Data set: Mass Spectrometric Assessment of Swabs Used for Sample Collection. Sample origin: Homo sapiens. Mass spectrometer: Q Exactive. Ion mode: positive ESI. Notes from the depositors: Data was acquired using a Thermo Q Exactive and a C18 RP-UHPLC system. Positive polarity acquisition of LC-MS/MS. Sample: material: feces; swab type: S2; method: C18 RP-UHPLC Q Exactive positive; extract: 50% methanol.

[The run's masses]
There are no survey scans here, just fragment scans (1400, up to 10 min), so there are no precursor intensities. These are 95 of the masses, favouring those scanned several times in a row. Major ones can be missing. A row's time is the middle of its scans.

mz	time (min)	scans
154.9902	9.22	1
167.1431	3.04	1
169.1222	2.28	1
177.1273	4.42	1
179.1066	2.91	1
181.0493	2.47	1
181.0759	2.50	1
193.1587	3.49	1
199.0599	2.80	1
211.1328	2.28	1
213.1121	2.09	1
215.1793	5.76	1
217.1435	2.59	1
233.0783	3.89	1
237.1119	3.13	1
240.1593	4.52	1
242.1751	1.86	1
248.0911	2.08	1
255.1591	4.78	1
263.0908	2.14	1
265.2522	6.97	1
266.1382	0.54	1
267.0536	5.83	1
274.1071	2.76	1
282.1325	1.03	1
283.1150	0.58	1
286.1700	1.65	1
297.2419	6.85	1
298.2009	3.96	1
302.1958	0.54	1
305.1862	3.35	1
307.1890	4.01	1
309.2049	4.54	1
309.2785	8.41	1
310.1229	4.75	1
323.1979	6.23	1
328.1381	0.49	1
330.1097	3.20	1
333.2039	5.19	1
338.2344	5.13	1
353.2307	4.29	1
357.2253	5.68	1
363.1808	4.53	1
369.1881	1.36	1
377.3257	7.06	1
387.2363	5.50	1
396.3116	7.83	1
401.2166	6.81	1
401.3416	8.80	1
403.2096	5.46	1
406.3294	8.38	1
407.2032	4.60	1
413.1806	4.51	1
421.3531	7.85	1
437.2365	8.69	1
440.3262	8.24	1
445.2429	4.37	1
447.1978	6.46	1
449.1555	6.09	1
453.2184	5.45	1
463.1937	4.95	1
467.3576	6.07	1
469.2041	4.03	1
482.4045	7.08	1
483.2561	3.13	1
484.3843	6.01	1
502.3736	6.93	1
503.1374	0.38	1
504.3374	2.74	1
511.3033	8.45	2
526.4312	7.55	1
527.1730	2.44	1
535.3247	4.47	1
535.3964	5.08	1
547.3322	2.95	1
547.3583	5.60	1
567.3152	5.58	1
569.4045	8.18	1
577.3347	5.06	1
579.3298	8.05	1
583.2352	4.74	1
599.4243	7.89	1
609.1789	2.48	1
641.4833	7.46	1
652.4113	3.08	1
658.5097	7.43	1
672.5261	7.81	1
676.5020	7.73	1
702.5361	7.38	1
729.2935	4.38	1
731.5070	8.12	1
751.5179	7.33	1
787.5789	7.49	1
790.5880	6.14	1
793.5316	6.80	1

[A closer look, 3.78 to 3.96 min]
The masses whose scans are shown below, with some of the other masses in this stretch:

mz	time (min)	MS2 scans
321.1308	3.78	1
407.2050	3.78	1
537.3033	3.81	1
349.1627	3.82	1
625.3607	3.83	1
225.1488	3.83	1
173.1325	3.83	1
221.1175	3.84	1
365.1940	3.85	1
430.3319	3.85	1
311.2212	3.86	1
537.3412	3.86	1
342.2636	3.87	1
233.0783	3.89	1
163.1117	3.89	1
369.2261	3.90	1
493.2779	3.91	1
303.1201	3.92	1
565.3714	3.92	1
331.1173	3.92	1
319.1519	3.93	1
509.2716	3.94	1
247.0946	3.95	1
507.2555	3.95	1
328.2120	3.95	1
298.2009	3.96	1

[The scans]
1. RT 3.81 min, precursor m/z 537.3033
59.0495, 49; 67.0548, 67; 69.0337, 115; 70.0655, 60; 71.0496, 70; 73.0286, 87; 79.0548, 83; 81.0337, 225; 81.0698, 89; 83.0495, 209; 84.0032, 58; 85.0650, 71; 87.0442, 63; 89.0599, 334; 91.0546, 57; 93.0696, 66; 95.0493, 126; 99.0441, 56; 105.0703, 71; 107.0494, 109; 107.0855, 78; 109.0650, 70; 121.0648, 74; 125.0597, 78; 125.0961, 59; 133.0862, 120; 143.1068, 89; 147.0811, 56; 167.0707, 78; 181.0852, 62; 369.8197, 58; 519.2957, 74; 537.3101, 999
Low-mass fragments fit 143.1068 C8H15O2+, 133.0862 C6H13O3+, 125.0961 C8H13O+, 109.0650 C7H9O+, 107.0855 C8H11+, 107.0494 C7H7O+, 105.0703 C8H9+, 99.0441 C5H7O2+, 95.0493 C6H7O+, 93.0696 C7H9+, 91.0546 C7H7+, 89.0599 C4H9O2+, 87.0442 C4H7O2+, 85.0650 C5H9O+, 83.0495 C5H7O+, 81.0698 C6H9+, 81.0337 C5H5O+, 79.0548 C6H7+, 73.0286 C3H5O2+, 71.0496 C4H7O+, 70.0655 C4H8N+, 69.0337 C4H5O+, 67.0548 C5H7+, 59.0495 C3H7O+. No formula scored well. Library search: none.

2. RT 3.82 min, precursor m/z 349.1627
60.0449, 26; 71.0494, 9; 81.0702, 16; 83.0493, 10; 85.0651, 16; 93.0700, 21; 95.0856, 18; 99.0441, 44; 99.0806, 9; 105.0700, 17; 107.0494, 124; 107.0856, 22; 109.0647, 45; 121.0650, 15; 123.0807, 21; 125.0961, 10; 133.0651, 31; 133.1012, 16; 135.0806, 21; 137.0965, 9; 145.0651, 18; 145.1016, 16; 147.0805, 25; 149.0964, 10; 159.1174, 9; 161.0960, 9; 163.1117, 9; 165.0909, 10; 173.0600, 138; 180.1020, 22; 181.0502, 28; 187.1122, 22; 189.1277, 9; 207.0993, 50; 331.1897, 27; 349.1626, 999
Ion formula probably C17H26NaO6+. Another ion of the same compound would help confirm this. Confidence 0.72.
Assigned peaks: m/z 71.0494 C4H7O+ | m/z 81.0702 C6H9+ | m/z 83.0493 C5H7O+ | m/z 85.0651 C5H9O+ | m/z 93.0700 C7H9+ | m/z 95.0856 C7H11+ | m/z 99.0441 C5H7O2+ | m/z 99.0806 C6H11O+ | m/z 105.0700 C8H9+ | m/z 107.0494 C7H7O+ | m/z 107.0856 C8H11+ | m/z 109.0647 C7H9O+ | m/z 121.0650 C8H9O+ | m/z 123.0807 C8H11O+ | m/z 125.0961 C8H13O+ | m/z 133.0651 C9H9O+ | m/z 133.1012 C10H13+ | m/z 135.0806 C9H11O+ | m/z 137.0965 C9H13O+ | m/z 145.0651 C10H9O+ | m/z 145.1016 C11H13+ | m/z 147.0805 C10H11O+ | m/z 149.0964 C10H13O+ | m/z 159.1174 C12H15+ | m/z 161.0960 C11H13O+ | m/z 163.1117 C11H15O+ | m/z 165.0909 C10H13O2+ | m/z 173.0600 C11H9O2+ | m/z 181.0502 C9H9O4+ | m/z 187.1122 C13H15O+ | m/z 189.1277 C13H17O+ | m/z 207.0993 C10H16NaO3+ | m/z 349.1626 C17H26NaO6+ precursor

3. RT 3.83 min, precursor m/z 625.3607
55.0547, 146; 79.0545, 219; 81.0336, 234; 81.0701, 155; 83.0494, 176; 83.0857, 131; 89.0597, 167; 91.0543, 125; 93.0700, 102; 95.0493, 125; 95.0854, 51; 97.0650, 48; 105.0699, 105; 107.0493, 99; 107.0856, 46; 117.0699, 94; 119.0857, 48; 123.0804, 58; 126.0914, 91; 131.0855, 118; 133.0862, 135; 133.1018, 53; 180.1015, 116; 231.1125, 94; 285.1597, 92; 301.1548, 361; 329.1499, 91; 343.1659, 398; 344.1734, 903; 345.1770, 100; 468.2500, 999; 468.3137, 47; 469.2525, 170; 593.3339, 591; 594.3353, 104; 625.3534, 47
Likely formula C34H48N4O7 ([M+H]+, ion C34H49N4O7+). Confidence 0.89. Class: Tetrapyrroles and derivatives. A better scan would help confirm this.
Assigned peaks: m/z 55.0547 C4H7+ | m/z 79.0545 C6H7+ | m/z 81.0336 C5H5O+ | m/z 81.0701 C6H9+ | m/z 83.0494 C5H7O+ | m/z 83.0857 C6H11+ | m/z 91.0543 C7H7+ | m/z 93.0700 C7H9+ | m/z 95.0493 C6H7O+ | m/z 95.0854 C7H11+ | m/z 97.0650 C6H9O+ | m/z 105.0699 C8H9+ | m/z 107.0493 C7H7O+ | m/z 107.0856 C8H11+ | m/z 117.0699 C9H9+ | m/z 119.0857 C9H11+ | m/z 123.0804 C8H11O+ | m/z 126.0914 C7H12NO+ | m/z 131.0855 C10H11+ | m/z 133.1018 C10H13+ | m/z 180.1015 C10H14NO2+ | m/z 231.1125 C13H15N2O2+ | m/z 285.1597 C17H21N2O2+ | m/z 301.1548 C17H21N2O3+ | m/z 329.1499 C18H21N2O4+ | m/z 343.1659 C19H23N2O4+ | m/z 344.1734 C19H24N2O4+• | m/z 468.2500 C26H34N3O5+ | m/z 593.3339 C33H45N4O6+ loss of CH4O | m/z 625.3534 C34H49N4O7+ precursor

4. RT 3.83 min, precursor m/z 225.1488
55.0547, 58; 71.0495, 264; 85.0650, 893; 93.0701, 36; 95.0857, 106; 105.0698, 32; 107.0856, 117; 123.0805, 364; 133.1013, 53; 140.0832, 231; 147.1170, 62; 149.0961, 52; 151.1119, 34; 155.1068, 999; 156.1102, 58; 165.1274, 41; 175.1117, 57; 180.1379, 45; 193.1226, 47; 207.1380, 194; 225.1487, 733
The ion is C13H21O3+. Confidence 1.00.
Assigned peaks: m/z 55.0547 C4H7+ | m/z 71.0495 C4H7O+ | m/z 85.0650 C5H9O+ | m/z 95.0857 C7H11+ | m/z 107.0856 C8H11+ | m/z 123.0805 C8H11O+ | m/z 133.1013 C10H13+ loss of C3H8O3 | m/z 147.1170 C11H15+ loss of C2H6O3 | m/z 149.0961 C10H13O+ loss of C3H8O2 | m/z 155.1068 C9H15O2+ loss of C4H6O | m/z 165.1274 C11H17O+ loss of C2H4O2 | m/z 175.1117 C12H15O+ | m/z 193.1226 C12H17O2+ loss of CH4O | m/z 207.1380 C13H19O2+ loss of H2O | m/z 225.1487 C13H21O3+ precursor

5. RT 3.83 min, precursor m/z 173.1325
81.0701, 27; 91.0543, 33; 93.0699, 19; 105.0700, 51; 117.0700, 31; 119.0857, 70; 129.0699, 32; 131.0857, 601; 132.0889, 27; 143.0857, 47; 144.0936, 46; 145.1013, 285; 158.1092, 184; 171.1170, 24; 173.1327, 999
The ion is C13H17+. Confidence 1.00.
Assigned peaks: m/z 81.0701 C6H9+ loss of C7H8 | m/z 91.0543 C7H7+ loss of C6H10 | m/z 105.0700 C8H9+ loss of C5H8 | m/z 117.0700 C9H9+ loss of C4H8 | m/z 119.0857 C9H11+ loss of C4H6 | m/z 129.0699 C10H9+ loss of C3H8 | m/z 131.0857 C10H11+ loss of C3H6 | m/z 143.0857 C11H11+ loss of C2H6 | m/z 145.1013 C11H13+ loss of C2H4 | m/z 158.1092 C12H14+• | m/z 173.1327 C13H17+ precursor

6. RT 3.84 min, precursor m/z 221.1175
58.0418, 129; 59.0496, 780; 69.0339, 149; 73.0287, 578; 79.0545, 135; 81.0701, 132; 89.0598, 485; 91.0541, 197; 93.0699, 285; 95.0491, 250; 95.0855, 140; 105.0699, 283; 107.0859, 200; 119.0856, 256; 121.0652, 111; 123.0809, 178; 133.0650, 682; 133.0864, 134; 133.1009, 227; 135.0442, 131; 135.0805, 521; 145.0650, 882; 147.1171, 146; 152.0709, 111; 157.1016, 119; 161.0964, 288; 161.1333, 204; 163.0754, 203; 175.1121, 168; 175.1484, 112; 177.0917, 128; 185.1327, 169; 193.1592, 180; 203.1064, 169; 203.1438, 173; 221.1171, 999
The ion is C13H17O3+. Confidence 0.99.
Assigned peaks: m/z 59.0496 C3H7O+ | m/z 69.0339 C4H5O+ | m/z 73.0287 C3H5O2+ | m/z 79.0545 C6H7+ | m/z 81.0701 C6H9+ | m/z 91.0541 C7H7+ | m/z 93.0699 C7H9+ | m/z 95.0491 C6H7O+ | m/z 95.0855 C7H11+ | m/z 105.0699 C8H9+ | m/z 107.0859 C8H11+ | m/z 119.0856 C9H11+ | m/z 121.0652 C8H9O+ | m/z 123.0809 C8H11O+ loss of C5H6O2 | m/z 133.0650 C9H9O+ loss of C4H8O2 | m/z 133.1009 C10H13+ loss of C3H4O3 | m/z 135.0442 C8H7O2+ loss of C5H10O | m/z 135.0805 C9H11O+ loss of C4H6O2 | m/z 145.0650 C10H9O+ loss of C3H8O2 | m/z 147.1171 C11H15+ loss of C2H2O3 | m/z 157.1016 C12H13+ loss of CH2O2 + H2O | m/z 161.0964 C11H13O+ loss of C2H4O2 | m/z 163.0754 C10H11O2+ loss of C3H6O | m/z 175.1121 C12H15O+ loss of CH2O2 | m/z 177.0917 C11H13O2+ loss of C2H4O | m/z 203.1064 C13H15O2+ loss of H2O | m/z 221.1171 C13H17O3+ precursor

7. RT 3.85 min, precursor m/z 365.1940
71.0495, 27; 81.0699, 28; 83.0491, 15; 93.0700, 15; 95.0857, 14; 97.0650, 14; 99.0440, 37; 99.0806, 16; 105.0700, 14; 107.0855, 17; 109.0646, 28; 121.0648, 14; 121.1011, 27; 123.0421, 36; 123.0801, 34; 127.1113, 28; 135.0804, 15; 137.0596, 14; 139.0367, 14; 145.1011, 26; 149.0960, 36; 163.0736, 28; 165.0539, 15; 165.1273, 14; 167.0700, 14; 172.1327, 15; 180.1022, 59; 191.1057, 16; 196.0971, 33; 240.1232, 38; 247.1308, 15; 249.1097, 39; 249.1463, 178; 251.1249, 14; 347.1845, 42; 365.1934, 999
Ion formula probably C18H30NaO6+. Another ion of the same compound would help confirm this. Confidence 0.63.
Assigned peaks: m/z 71.0495 C4H7O+ | m/z 81.0699 C6H9+ | m/z 83.0491 C5H7O+ | m/z 93.0700 C7H9+ | m/z 95.0857 C7H11+ | m/z 97.0650 C6H9O+ | m/z 99.0440 C5H7O2+ | m/z 99.0806 C6H11O+ | m/z 105.0700 C8H9+ | m/z 107.0855 C8H11+ | m/z 109.0646 C7H9O+ | m/z 121.0648 C8H9O+ | m/z 121.1011 C9H13+ | m/z 123.0421 C5H8NaO2+ | m/z 123.0801 C8H11O+ | m/z 127.1113 C8H15O+ | m/z 135.0804 C9H11O+ | m/z 137.0596 C8H9O2+ | m/z 139.0367 C5H8NaO3+ | m/z 145.1011 C11H13+ | m/z 149.0960 C10H13O+ | m/z 163.0736 C8H12NaO2+ | m/z 165.0539 C9H9O3+ | m/z 165.1273 C11H17O+ | m/z 167.0700 C9H11O3+ | m/z 247.1308 C13H20NaO3+ | m/z 249.1097 C12H18NaO4+ | m/z 249.1463 C13H22NaO3+ | m/z 251.1249 C12H20NaO4+ | m/z 347.1845 C18H28NaO5+ loss of H2O | m/z 365.1934 C18H30NaO6+ precursor

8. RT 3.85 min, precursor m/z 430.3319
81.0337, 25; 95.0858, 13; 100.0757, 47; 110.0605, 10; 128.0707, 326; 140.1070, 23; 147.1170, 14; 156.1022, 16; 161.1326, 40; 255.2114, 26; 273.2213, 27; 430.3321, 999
Likely formula C27H43NO3 ([M+H]+, ion C27H44NO3+). Confidence 0.93.
Assigned peaks: m/z 81.0337 C5H5O+ | m/z 100.0757 C5H10NO+ | m/z 128.0707 C6H10NO2+ | m/z 140.1070 C8H14NO+ | m/z 147.1170 C11H15+ | m/z 156.1022 C8H14NO2+ | m/z 161.1326 C12H17+ | m/z 255.2114 C19H27+ | m/z 273.2213 C19H29O+ | m/z 430.3321 C27H44NO3+ precursor

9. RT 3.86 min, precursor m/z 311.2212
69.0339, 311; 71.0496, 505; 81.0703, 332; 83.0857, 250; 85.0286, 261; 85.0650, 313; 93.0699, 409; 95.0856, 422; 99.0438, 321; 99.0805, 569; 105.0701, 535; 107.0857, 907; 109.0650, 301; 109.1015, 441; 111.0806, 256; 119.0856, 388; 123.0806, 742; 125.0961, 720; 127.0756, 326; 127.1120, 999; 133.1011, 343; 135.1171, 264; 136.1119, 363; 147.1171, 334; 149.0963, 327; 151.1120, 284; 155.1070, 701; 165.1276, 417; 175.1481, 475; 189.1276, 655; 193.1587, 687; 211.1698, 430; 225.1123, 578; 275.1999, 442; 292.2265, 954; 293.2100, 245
The ion is C18H31O4+. Confidence 1.00.
Assigned peaks: m/z 69.0339 C4H5O+ | m/z 71.0496 C4H7O+ | m/z 81.0703 C6H9+ | m/z 83.0857 C6H11+ | m/z 85.0286 C4H5O2+ | m/z 85.0650 C5H9O+ | m/z 93.0699 C7H9+ | m/z 95.0856 C7H11+ | m/z 99.0438 C5H7O2+ | m/z 99.0805 C6H11O+ | m/z 105.0701 C8H9+ | m/z 107.0857 C8H11+ | m/z 109.0650 C7H9O+ | m/z 109.1015 C8H13+ | m/z 111.0806 C7H11O+ | m/z 119.0856 C9H11+ | m/z 123.0806 C8H11O+ | m/z 125.0961 C8H13O+ | m/z 127.0756 C7H11O2+ | m/z 127.1120 C8H15O+ | m/z 133.1011 C10H13+ | m/z 135.1171 C10H15+ | m/z 147.1171 C11H15+ | m/z 149.0963 C10H13O+ | m/z 151.1120 C10H15O+ | m/z 155.1070 C9H15O2+ | m/z 165.1276 C11H17O+ | m/z 175.1481 C13H19+ | m/z 193.1587 C13H21O+ | m/z 211.1698 C13H23O2+ | m/z 225.1123 C12H17O4+ loss of C6H14 | m/z 275.1999 C18H27O2+ loss of 2 H2O | m/z 293.2100 C18H29O3+ loss of H2O

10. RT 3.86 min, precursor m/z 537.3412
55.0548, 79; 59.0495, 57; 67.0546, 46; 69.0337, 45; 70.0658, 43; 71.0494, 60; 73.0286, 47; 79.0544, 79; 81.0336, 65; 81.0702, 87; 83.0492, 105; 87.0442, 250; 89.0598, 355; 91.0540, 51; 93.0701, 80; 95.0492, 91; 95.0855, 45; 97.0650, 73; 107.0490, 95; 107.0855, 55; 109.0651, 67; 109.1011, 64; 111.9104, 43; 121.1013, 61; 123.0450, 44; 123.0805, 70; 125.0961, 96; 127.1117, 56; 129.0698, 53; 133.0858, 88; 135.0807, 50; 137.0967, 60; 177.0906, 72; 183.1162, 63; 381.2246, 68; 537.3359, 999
Low-mass fragments fit 137.0967 C9H13O+, 135.0807 C9H11O+, 129.0698 C10H9+, 123.0805 C8H11O+, 121.1013 C9H13+, 109.1011 C8H13+, 109.0651 C7H9O+, 107.0855 C8H11+, 97.0650 C6H9O+, 95.0855 C7H11+, 95.0492 C6H7O+, 93.0701 C7H9+, 91.0540 C7H7+, 89.0598 C4H9O2+, 87.0442 C4H7O2+, 83.0492 C5H7O+, 81.0702 C6H9+, 81.0336 C5H5O+, 79.0544 C6H7+, 73.0286 C3H5O2+, 71.0494 C4H7O+, 70.0658 C4H8N+, 69.0337 C4H5O+, 67.0546 C5H7+, 59.0495 C3H7O+, 55.0548 C4H7+. No formula scored well. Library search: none.

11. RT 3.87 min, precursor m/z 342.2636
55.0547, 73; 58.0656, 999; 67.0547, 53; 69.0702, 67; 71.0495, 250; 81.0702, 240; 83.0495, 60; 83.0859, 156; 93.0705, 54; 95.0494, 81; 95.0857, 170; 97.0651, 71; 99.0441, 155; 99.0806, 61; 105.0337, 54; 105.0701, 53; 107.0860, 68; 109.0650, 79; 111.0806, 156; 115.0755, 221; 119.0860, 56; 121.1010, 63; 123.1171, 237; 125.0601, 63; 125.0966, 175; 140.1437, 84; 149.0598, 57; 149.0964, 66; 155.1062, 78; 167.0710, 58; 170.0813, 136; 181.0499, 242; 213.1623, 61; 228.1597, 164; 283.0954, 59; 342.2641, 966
Ion formula probably C19H36NO4+. Confidence 0.89.
Assigned peaks: m/z 55.0547 C4H7+ | m/z 58.0656 C3H8N+ | m/z 67.0547 C5H7+ | m/z 69.0702 C5H9+ | m/z 71.0495 C4H7O+ | m/z 81.0702 C6H9+ | m/z 83.0495 C5H7O+ | m/z 83.0859 C6H11+ | m/z 93.0705 C7H9+ | m/z 95.0494 C6H7O+ | m/z 95.0857 C7H11+ | m/z 97.0651 C6H9O+ | m/z 99.0441 C5H7O2+ | m/z 99.0806 C6H11O+ | m/z 105.0337 C7H5O+ | m/z 105.0701 C8H9+ | m/z 107.0860 C8H11+ | m/z 109.0650 C7H9O+ | m/z 111.0806 C7H11O+ | m/z 115.0755 C6H11O2+ | m/z 119.0860 C9H11+ | m/z 121.1010 C9H13+ | m/z 123.1171 C9H15+ | m/z 125.0601 C7H9O2+ | m/z 125.0966 C8H13O+ | m/z 140.1437 C9H18N+ | m/z 149.0598 C9H9O2+ | m/z 149.0964 C10H13O+ | m/z 155.1062 C9H15O2+ | m/z 167.0710 C9H11O3+ | m/z 170.0813 C8H12NO3+ | m/z 228.1597 C12H22NO3+ | m/z 342.2641 C19H36NO4+ precursor

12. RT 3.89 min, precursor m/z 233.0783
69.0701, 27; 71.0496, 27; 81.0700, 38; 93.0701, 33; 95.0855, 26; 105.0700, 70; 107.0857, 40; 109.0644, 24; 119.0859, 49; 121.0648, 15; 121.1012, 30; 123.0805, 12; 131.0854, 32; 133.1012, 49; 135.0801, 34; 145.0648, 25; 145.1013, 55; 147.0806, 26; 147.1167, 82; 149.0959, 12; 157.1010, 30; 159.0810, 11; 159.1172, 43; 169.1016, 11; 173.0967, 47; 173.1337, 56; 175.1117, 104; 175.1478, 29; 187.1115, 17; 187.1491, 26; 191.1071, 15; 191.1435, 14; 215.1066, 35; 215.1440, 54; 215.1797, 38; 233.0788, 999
Ion formula probably C11H14NaO4+. Confidence 0.59.
Assigned peaks: m/z 69.0701 C5H9+ | m/z 71.0496 C4H7O+ | m/z 81.0700 C6H9+ | m/z 93.0701 C7H9+ | m/z 95.0855 C7H11+ | m/z 105.0700 C8H9+ | m/z 107.0857 C8H11+ | m/z 109.0644 C7H9O+ | m/z 119.0859 C9H11+ | m/z 121.0648 C8H9O+ | m/z 121.1012 C9H13+ | m/z 123.0805 C8H11O+ | m/z 131.0854 C10H11+ | m/z 135.0801 C9H11O+ loss of C2H3NaO3 | m/z 145.0648 C10H9O+ | m/z 147.0806 C10H11O+ loss of CH3NaO3 | m/z 149.0959 C10H13O+ loss of CHNaO3 | m/z 159.0810 C11H11O+ | m/z 233.0788 C11H14NaO4+ precursor

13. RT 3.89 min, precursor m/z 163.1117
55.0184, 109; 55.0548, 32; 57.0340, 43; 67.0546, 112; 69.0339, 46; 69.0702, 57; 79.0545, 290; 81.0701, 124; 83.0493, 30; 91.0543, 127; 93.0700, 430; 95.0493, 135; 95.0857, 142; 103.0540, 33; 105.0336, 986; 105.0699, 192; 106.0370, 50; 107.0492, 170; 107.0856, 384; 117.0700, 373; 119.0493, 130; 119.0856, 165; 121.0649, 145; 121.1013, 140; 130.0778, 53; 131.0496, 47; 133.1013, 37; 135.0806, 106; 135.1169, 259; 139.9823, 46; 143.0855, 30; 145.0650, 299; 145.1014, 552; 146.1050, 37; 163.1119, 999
The ion is C11H15O+. Confidence 1.00.
Assigned peaks: m/z 55.0184 C3H3O+ | m/z 57.0340 C3H5O+ | m/z 67.0546 C5H7+ loss of C6H8O | m/z 69.0339 C4H5O+ loss of C7H10 | m/z 69.0702 C5H9+ loss of C6H6O | m/z 79.0545 C6H7+ loss of C5H8O | m/z 81.0701 C6H9+ loss of C5H6O | m/z 91.0543 C7H7+ loss of C4H8O | m/z 93.0700 C7H9+ loss of C4H6O | m/z 95.0493 C6H7O+ loss of C5H8 | m/z 95.0857 C7H11+ loss of C4H4O | m/z 105.0336 C7H5O+ loss of C4H10 | m/z 105.0699 C8H9+ loss of C3H6O | m/z 107.0492 C7H7O+ loss of C4H8 | m/z 107.0856 C8H11+ loss of C3H4O | m/z 117.0700 C9H9+ loss of C2H6O | m/z 119.0493 C8H7O+ loss of C3H8 | m/z 119.0856 C9H11+ loss of C2H4O | m/z 121.0649 C8H9O+ loss of C3H6 | m/z 121.1013 C9H13+ loss of C2H2O | m/z 135.0806 C9H11O+ loss of C2H4 | m/z 135.1169 C10H15+ loss of CO | m/z 145.1014 C11H13+ loss of H2O | m/z 163.1119 C11H15O+ precursor

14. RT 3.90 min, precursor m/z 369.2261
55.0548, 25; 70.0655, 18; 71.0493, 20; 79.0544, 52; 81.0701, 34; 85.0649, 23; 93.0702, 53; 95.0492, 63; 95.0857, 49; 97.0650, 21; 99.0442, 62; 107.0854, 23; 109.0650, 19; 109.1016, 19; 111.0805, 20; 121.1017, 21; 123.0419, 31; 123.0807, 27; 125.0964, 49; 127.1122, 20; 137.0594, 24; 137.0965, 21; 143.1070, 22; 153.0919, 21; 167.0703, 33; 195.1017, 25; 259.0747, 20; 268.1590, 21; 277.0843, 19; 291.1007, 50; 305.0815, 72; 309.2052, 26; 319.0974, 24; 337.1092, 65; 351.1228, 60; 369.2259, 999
Precursor loses C2H4O2 to 309.2052. Low-mass fragments fit 153.0919 C9H13O2+, 143.1070 C8H15O2+, 137.0965 C9H13O+, 127.1122 C8H15O+, 125.0964 C8H13O+, 123.0807 C8H11O+, 121.1017 C9H13+, 111.0805 C7H11O+, 109.1016 C8H13+, 109.0650 C7H9O+, 107.0854 C8H11+, 99.0442 C5H7O2+, 97.0650 C6H9O+, 95.0857 C7H11+, 95.0492 C6H7O+, 93.0702 C7H9+, 85.0649 C5H9O+, 81.0701 C6H9+, 79.0544 C6H7+, 71.0493 C4H7O+, 70.0655 C4H8N+, 55.0548 C4H7+. No formula scored well. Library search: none.

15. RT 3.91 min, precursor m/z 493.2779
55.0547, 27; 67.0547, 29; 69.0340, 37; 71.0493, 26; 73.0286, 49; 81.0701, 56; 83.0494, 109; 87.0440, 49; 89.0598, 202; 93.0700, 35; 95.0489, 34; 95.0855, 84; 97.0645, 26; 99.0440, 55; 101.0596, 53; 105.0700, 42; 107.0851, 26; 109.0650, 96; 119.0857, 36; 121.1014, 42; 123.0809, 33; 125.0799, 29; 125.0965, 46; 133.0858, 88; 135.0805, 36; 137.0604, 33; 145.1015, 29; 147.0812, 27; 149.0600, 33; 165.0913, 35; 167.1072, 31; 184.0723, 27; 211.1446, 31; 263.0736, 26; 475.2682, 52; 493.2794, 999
Ion formula probably C25H42NaO8+. A better scan would help confirm this. Confidence 0.68.
Assigned peaks: m/z 55.0547 C4H7+ | m/z 67.0547 C5H7+ | m/z 69.0340 C4H5O+ | m/z 71.0493 C4H7O+ | m/z 73.0286 C3H5O2+ | m/z 81.0701 C6H9+ | m/z 83.0494 C5H7O+ | m/z 87.0440 C4H7O2+ | m/z 89.0598 C4H9O2+ | m/z 93.0700 C7H9+ | m/z 95.0489 C6H7O+ | m/z 95.0855 C7H11+ | m/z 97.0645 C6H9O+ | m/z 99.0440 C5H7O2+ | m/z 101.0596 C5H9O2+ | m/z 105.0700 C8H9+ | m/z 107.0851 C8H11+ | m/z 109.0650 C7H9O+ | m/z 119.0857 C9H11+ | m/z 121.1014 C9H13+ | m/z 123.0809 C8H11O+ | m/z 125.0965 C8H13O+ | m/z 133.0858 C6H13O3+ | m/z 135.0805 C9H11O+ | m/z 137.0604 C8H9O2+ | m/z 145.1015 C11H13+ | m/z 147.0812 C10H11O+ | m/z 149.0600 C9H9O2+ | m/z 165.0913 C10H13O2+ | m/z 167.1072 C10H15O2+ | m/z 263.0736 C8H16NaO8+ | m/z 475.2682 C25H40NaO7+ loss of H2O | m/z 493.2794 C25H42NaO8+ precursor
Possible structures for C25H42O8 [M+Na]+ (probability): ciguatoxin IJKLM ring fragment, CC1CC(CO)C(O)OC2CC3OC4C(C)C(C)C5(CCCO5)OC4C(O)C(C)C3OC2C1 0.15 | COC1C(C)OC(C)(CC(C)C=CC=C(C)C2OC(CC(=O)O)CC(O)C2(C)O)C(O)C1C 0.04 | not listed 0.81

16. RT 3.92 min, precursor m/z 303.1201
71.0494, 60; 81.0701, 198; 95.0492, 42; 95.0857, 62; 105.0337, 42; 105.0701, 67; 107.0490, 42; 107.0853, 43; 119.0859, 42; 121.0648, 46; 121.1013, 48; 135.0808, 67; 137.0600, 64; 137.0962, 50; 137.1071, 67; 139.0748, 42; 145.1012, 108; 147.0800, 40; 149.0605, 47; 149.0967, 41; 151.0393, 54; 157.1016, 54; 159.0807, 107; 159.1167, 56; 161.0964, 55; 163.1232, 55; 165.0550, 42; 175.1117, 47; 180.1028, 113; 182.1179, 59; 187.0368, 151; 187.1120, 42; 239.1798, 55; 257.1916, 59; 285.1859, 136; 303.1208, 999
The ion is C15H20NaO5+. Confidence 0.98.
Assigned peaks: m/z 71.0494 C4H7O+ | m/z 81.0701 C6H9+ | m/z 95.0492 C6H7O+ | m/z 95.0857 C7H11+ | m/z 105.0337 C7H5O+ | m/z 105.0701 C8H9+ | m/z 107.0490 C7H7O+ | m/z 107.0853 C8H11+ | m/z 119.0859 C9H11+ | m/z 121.0648 C8H9O+ | m/z 121.1013 C9H13+ | m/z 135.0808 C9H11O+ | m/z 137.0600 C8H9O2+ | m/z 137.0962 C9H13O+ | m/z 139.0748 C8H11O2+ | m/z 145.1012 C11H13+ | m/z 147.0800 C10H11O+ | m/z 149.0605 C9H9O2+ | m/z 149.0967 C10H13O+ | m/z 151.0393 C8H7O3+ | m/z 157.1016 C12H13+ | m/z 159.0807 C11H11O+ | m/z 159.1167 C12H15+ | m/z 161.0964 C11H13O+ | m/z 165.0550 C9H9O3+ | m/z 175.1117 C12H15O+ | m/z 187.0368 C9H8NaO3+ | m/z 187.1120 C13H15O+ | m/z 303.1208 C15H20NaO5+ precursor
Possible structures for C15H20O5 [M+Na]+ (probability): Phaseic acid, CC(C=CC1(O)C2(C)COC1(C)CC(=O)C2)=CC(=O)O 0.47 | CC(C=CC12OCC1(O)CC(=O)CC2(C)C)=CC(=O)O 0.06 | Coriolin, CC1(C)CC2C(O)C34OC3C(=O)C3(CO3)C4(C)C2C1O 0.04 | not listed 0.43

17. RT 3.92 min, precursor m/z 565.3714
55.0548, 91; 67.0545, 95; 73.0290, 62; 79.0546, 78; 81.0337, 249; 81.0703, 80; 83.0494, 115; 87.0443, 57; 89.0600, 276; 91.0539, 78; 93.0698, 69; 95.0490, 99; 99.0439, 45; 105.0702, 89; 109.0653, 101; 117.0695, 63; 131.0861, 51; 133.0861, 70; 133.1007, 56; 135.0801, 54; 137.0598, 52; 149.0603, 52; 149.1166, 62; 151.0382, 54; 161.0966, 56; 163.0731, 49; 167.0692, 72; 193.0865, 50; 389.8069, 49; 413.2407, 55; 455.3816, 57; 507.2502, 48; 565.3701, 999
Low-mass fragments fit 149.1166 C7H17O3+, 133.1007 C10H13+, 133.0861 C6H13O3+, 131.0861 C10H11+, 117.0695 C9H9+, 109.0653 C7H9O+, 105.0702 C8H9+, 93.0698 C7H9+, 91.0539 C7H7+, 89.0600 C4H9O2+, 87.0443 C4H7O2+, 83.0494 C5H7O+, 81.0703 C6H9+, 81.0337 C5H5O+, 79.0546 C6H7+, 73.0290 C3H5O2+, 67.0545 C5H7+, 55.0548 C4H7+. Tentative formulas, best first: C32H53O8+, score 0.39; C30H54NaO8+, score 0.09. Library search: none.

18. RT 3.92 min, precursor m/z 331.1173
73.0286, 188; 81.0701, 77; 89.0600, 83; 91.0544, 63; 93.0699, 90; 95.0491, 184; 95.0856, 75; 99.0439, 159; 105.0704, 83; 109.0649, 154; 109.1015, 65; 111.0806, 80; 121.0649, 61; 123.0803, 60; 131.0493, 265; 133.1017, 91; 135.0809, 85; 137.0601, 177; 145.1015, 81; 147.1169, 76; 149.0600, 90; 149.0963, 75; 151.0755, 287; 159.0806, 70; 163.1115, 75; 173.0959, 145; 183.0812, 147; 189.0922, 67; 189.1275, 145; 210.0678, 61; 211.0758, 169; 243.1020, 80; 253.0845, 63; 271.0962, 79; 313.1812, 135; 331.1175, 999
Ion formula probably C18H19O6+. Confidence 0.73.
Assigned peaks: m/z 73.0286 C3H5O2+ | m/z 81.0701 C6H9+ | m/z 89.0600 C4H9O2+ | m/z 91.0544 C7H7+ | m/z 93.0699 C7H9+ | m/z 95.0491 C6H7O+ | m/z 95.0856 C7H11+ | m/z 99.0439 C5H7O2+ | m/z 105.0704 C8H9+ | m/z 109.0649 C7H9O+ | m/z 109.1015 C8H13+ | m/z 111.0806 C7H11O+ | m/z 121.0649 C8H9O+ | m/z 123.0803 C8H11O+ | m/z 131.0493 C9H7O+ | m/z 133.1017 C10H13+ | m/z 135.0809 C9H11O+ | m/z 137.0601 C8H9O2+ | m/z 145.1015 C11H13+ | m/z 147.1169 C11H15+ | m/z 149.0600 C9H9O2+ | m/z 149.0963 C10H13O+ | m/z 151.0755 C9H11O2+ | m/z 159.0806 C11H11O+ | m/z 163.1115 C11H15O+ | m/z 173.0959 C12H13O+ | m/z 183.0812 C13H11O+ | m/z 210.0678 C14H10O2+• | m/z 211.0758 C14H11O2+ | m/z 243.1020 C15H15O3+ loss of C3H4O3 | m/z 271.0962 C16H15O4+ loss of C2H4O2 | m/z 331.1175 C18H19O6+ precursor

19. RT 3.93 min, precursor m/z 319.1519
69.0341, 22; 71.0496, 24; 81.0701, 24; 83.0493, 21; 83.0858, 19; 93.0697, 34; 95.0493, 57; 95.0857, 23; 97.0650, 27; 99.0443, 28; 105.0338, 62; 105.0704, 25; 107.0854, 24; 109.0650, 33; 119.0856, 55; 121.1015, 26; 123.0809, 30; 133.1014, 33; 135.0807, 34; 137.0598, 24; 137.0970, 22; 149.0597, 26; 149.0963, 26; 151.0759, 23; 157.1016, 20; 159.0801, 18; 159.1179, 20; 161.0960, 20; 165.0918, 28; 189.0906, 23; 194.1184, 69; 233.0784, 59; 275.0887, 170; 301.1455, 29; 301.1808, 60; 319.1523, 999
Likely formula C16H24O5 ([M+Na]+, ion C16H24NaO5+). Confidence 0.73.
Assigned peaks: m/z 69.0341 C4H5O+ | m/z 71.0496 C4H7O+ | m/z 81.0701 C6H9+ | m/z 83.0493 C5H7O+ | m/z 83.0858 C6H11+ | m/z 93.0697 C7H9+ | m/z 95.0493 C6H7O+ | m/z 95.0857 C7H11+ | m/z 97.0650 C6H9O+ | m/z 99.0443 C5H7O2+ | m/z 105.0338 C7H5O+ | m/z 105.0704 C8H9+ | m/z 107.0854 C8H11+ | m/z 109.0650 C7H9O+ | m/z 119.0856 C9H11+ | m/z 121.1015 C9H13+ | m/z 123.0809 C8H11O+ | m/z 133.1014 C10H13+ | m/z 135.0807 C9H11O+ | m/z 137.0598 C8H9O2+ | m/z 137.0970 C9H13O+ | m/z 149.0597 C9H9O2+ | m/z 149.0963 C10H13O+ | m/z 151.0759 C9H11O2+ | m/z 157.1016 C12H13+ | m/z 159.0801 C11H11O+ | m/z 159.1179 C12H15+ | m/z 161.0960 C11H13O+ | m/z 165.0918 C10H13O2+ | m/z 189.0906 C12H13O2+ | m/z 233.0784 C11H14NaO4+ loss of C5H10O | m/z 275.0887 C13H16NaO5+ loss of C3H8 | m/z 319.1523 C16H24NaO5+ precursor

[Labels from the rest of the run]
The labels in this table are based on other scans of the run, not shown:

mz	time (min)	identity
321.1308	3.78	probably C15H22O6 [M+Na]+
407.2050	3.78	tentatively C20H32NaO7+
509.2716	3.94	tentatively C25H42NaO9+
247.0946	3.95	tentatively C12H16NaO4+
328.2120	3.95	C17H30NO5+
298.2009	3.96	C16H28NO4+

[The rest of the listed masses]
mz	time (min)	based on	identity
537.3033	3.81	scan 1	not assigned
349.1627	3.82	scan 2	tentatively C17H26NaO6+
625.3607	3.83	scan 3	probably C34H48N4O7 [M+H]+
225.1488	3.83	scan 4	C13H21O3+
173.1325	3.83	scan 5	C13H17+
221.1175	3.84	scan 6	C13H17O3+
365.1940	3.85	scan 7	tentatively C18H30NaO6+
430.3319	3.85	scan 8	probably C27H43NO3 [M+H]+
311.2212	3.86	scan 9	C18H31O4+
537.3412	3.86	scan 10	not assigned
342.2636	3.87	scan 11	tentatively C19H36NO4+
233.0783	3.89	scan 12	tentatively C11H14NaO4+
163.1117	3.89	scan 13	C11H15O+
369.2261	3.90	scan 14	not assigned
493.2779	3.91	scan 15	tentatively C25H42NaO8+
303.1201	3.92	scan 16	C15H20NaO5+
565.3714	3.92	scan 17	not assigned
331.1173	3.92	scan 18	tentatively C18H19O6+
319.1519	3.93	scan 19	probably C16H24O5 [M+Na]+
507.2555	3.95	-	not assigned